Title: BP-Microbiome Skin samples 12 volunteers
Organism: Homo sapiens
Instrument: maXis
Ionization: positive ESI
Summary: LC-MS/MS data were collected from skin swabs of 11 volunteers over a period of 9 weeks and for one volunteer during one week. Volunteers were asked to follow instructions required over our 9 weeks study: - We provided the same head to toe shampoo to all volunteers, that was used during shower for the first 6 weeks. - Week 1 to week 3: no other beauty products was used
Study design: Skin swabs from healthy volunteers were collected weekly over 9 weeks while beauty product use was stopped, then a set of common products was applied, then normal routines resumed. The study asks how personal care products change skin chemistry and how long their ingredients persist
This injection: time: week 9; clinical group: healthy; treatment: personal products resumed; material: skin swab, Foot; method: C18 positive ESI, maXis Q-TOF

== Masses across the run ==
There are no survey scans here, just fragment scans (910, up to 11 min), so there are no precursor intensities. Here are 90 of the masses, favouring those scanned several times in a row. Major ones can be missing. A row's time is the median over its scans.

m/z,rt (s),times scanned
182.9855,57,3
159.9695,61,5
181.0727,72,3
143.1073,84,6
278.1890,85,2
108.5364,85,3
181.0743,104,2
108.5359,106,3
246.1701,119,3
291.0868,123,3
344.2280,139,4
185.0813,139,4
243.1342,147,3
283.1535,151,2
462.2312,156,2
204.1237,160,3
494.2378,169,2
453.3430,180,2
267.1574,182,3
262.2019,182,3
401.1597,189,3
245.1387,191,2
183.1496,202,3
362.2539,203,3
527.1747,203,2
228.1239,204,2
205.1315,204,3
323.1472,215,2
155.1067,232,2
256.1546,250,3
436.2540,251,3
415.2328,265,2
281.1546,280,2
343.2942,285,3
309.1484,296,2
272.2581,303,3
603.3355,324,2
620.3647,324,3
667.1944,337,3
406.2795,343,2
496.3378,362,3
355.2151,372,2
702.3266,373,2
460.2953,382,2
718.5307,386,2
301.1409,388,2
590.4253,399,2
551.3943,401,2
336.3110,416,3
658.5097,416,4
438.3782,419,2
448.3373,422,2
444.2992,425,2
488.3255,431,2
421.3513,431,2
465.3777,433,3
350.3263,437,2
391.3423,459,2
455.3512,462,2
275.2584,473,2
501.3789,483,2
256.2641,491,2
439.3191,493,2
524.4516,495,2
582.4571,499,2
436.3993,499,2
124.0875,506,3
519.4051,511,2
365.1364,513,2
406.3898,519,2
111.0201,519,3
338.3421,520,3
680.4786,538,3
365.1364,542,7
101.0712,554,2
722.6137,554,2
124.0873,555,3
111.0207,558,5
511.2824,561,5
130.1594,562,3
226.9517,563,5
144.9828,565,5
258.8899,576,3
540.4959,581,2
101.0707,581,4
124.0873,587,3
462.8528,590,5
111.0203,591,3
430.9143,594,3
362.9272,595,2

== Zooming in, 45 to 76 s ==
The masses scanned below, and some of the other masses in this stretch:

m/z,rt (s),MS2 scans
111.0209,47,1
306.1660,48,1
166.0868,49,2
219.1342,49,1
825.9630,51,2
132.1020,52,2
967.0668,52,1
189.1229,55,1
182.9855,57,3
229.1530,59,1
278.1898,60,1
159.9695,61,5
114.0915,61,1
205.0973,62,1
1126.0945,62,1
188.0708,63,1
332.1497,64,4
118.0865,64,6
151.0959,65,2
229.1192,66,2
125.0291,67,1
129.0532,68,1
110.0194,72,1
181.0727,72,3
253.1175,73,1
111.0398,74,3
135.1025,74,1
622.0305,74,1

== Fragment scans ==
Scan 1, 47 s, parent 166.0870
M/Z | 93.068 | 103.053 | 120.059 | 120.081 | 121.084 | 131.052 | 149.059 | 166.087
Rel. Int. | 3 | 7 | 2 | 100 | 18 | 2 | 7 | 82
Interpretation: Ion formula C9H12NO2+; adduct and structure open. A better scan would help confirm this. (p = 0.95).
Peak assignments: m/z 166.087 precursor; m/z 149.059 C9H9O2+; m/z 120.081 C8H10N+; m/z 103.053 C8H7+

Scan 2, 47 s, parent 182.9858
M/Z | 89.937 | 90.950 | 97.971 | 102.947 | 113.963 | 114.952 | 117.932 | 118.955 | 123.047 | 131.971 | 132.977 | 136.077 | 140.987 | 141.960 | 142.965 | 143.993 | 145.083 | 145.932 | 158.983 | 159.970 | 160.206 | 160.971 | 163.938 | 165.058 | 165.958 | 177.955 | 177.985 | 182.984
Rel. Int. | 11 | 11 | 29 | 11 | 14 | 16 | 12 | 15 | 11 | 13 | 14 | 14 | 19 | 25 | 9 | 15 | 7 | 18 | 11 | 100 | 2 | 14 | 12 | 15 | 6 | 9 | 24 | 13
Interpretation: Likely inorganic or metal-containing ion. A better scan would help confirm this. (p = 0.78)

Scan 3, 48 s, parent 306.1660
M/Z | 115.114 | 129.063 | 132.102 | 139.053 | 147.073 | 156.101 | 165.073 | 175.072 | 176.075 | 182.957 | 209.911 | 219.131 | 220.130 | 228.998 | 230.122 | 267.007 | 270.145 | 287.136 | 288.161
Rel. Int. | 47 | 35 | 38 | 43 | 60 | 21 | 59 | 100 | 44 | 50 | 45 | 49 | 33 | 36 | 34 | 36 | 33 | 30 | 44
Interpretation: Ion formula C12H24N3O6+; adduct and structure open. A better scan would help confirm this.

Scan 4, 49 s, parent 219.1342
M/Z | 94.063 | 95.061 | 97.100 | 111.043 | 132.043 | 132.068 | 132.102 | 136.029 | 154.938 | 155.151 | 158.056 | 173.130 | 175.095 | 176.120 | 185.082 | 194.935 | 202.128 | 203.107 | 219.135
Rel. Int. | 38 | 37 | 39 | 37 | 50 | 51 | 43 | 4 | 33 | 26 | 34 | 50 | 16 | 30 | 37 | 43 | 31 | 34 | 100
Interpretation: Tentative composition C9H19N2O4+. A better scan would help confirm this.

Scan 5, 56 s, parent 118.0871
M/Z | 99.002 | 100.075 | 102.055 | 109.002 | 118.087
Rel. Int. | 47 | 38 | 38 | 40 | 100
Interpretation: Ion formula C5H12NO2+; adduct and structure open. A better scan would help confirm this.

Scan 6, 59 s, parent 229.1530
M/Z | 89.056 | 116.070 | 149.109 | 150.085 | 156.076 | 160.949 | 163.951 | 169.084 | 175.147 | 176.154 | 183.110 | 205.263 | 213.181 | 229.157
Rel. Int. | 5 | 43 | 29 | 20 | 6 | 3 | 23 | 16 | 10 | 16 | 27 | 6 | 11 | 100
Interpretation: Neutral losses: C2H6O to 183.110. Low-mass fragments fit 116.070 C5H10NO2+.

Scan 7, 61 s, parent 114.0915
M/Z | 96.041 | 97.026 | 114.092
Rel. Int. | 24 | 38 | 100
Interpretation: Ion formula C6H12NO+; adduct and structure open. A better scan would help confirm this.

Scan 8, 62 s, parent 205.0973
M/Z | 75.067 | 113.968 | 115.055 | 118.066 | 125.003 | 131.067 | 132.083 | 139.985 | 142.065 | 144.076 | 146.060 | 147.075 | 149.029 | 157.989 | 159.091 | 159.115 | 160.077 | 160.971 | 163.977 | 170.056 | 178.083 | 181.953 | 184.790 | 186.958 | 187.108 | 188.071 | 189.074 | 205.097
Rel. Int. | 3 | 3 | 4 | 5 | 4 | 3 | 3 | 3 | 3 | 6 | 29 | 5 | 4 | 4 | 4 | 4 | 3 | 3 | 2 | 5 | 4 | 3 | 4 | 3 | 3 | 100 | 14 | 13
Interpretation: [M+H]+ of C11H12N2O2, probably Tryptophan, NC(Cc1c[nH]c2ccccc12)C(=O)O. (p = 0.72). Class: Indoles and derivatives. A better scan would help confirm this.
Possible structures for C11H12N2O2 [M+H]+ (probability): Tryptophan, NC(Cc1c[nH]c2ccccc12)C(=O)O 72%; something else 28%
Peak assignments: m/z 205.097 precursor; m/z 188.071 C11H10NO2+; m/z 146.060 C9H8NO+; m/z 118.066 C8H8N+ (*c1c[nH]c2ccccc12)

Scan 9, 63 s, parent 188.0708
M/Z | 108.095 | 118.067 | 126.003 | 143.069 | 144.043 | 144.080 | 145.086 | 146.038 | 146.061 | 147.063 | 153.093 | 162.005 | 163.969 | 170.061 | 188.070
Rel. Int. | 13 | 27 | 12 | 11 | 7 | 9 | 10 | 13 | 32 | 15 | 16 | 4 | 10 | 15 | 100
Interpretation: Comes out with scan 8, and together they fit one molecule, C11H12N2O2, as [M+H]+ there and [M+H-NH3]+ here. That would make the ion C11H10NO2+.

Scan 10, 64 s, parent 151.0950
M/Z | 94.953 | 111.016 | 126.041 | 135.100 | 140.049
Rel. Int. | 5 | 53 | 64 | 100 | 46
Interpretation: Tentative composition C6H15O4+. A better scan would help confirm this.

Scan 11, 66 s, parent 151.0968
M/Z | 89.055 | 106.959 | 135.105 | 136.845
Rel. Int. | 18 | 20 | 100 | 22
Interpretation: Tentative composition C6H15O4+. A better scan would help confirm this. Much of the strong signal is not assigned to this ion.

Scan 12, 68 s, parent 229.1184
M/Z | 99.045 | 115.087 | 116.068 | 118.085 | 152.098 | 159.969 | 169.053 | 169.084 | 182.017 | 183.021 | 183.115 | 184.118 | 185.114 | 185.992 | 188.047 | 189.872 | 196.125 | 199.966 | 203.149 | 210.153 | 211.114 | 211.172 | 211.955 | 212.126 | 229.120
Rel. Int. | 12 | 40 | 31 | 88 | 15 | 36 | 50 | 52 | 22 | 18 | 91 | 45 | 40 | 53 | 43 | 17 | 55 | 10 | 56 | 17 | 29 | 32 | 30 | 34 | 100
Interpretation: Ion formula C10H17N2O4+; adduct and structure open. A better scan would help confirm this. Much of the strong signal is not assigned to this ion.

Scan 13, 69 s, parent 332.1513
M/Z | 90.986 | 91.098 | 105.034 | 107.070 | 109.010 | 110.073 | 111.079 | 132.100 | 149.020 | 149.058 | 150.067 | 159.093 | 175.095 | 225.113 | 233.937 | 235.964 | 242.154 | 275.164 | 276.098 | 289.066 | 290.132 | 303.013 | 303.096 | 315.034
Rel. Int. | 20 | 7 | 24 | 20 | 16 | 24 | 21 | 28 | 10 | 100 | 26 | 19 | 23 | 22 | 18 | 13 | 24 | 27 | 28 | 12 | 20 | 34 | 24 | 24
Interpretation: Tentative composition C18H22NO5+. A better scan would help confirm this. (p = 0.72).
Possible structures for C18H18O5 [M+NH4]+ (probability): Diethylene glycol dibenzoate, O=C(OCCOCCOC(=O)c1ccccc1)c1ccccc1 29%; something else 71%
Peak assignments: m/z 242.154 C16H20NO+; m/z 225.113 C12H17O4+; m/z 175.095 C8H15O4+; m/z 149.058 C9H9O2+; m/z 132.100 C6H14NO2+; m/z 107.070 C4H11O3+; m/z 105.034 C7H5O+

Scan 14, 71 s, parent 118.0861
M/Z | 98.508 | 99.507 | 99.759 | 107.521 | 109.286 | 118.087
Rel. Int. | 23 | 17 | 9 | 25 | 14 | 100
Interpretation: Ion formula C5H12NO2+; adduct and structure open. A better scan would help confirm this.

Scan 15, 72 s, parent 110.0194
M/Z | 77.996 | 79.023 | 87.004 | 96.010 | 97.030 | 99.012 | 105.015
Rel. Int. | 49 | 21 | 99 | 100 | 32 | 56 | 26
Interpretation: Likely inorganic or metal-containing ion. (p = 0.81)

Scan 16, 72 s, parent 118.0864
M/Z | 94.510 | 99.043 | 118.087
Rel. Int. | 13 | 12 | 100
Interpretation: Tentative composition C5H12NO2+. A better scan would help confirm this.

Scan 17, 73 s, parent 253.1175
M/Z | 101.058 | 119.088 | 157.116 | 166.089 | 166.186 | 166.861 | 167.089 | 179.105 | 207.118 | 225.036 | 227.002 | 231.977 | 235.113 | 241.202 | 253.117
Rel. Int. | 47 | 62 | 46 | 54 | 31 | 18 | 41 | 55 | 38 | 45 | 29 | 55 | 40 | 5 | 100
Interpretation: Tentative composition C12H17N2O4+. A better scan would help confirm this. Much of the strong signal is not assigned to this ion.

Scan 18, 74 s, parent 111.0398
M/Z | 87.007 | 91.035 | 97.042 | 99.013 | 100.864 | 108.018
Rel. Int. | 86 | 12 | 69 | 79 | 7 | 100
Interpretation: Unknown.

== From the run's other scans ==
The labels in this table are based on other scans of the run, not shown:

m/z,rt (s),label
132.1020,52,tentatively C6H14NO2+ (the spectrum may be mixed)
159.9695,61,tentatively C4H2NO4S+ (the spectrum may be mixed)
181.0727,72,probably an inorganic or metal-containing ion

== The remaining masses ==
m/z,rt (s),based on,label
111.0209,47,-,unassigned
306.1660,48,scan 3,probably C12H24N3O6+
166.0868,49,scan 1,probably C9H12NO2+
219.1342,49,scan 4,tentatively C9H19N2O4+
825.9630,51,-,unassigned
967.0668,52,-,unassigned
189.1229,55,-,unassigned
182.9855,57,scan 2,probably an inorganic or metal-containing ion
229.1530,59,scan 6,unassigned
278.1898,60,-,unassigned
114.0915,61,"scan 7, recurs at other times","probably C6H12NO+ (perhaps background, or a peak's tail)"
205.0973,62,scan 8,"likely Tryptophan, C11H12N2O2 [M+H]+"
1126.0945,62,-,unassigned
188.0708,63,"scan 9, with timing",probably [M+H-NH3]+ of the molecule that gives 205.0973 (likely Tryptophan)
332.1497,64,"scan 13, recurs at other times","tentatively C18H22NO5+ (perhaps background, or a peak's tail)"
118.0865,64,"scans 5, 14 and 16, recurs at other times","probably C5H12NO2+ (perhaps background, or a peak's tail)"
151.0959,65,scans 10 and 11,tentatively C6H15O4+
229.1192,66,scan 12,probably C10H17N2O4+ (the spectrum may be mixed)
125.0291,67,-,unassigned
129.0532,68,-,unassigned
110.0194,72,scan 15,probably an inorganic or metal-containing ion
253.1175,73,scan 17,tentatively C12H17N2O4+ (the spectrum may be mixed)
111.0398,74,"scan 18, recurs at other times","unassigned (perhaps background, or a peak's tail)"
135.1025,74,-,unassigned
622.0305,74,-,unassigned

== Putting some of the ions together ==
- At 62 s, 2 masses probably come from one molecule, likely Tryptophan (C11H12N2O2): 205.0973 [M+H]+ and 188.0708 [M+H-NH3]+.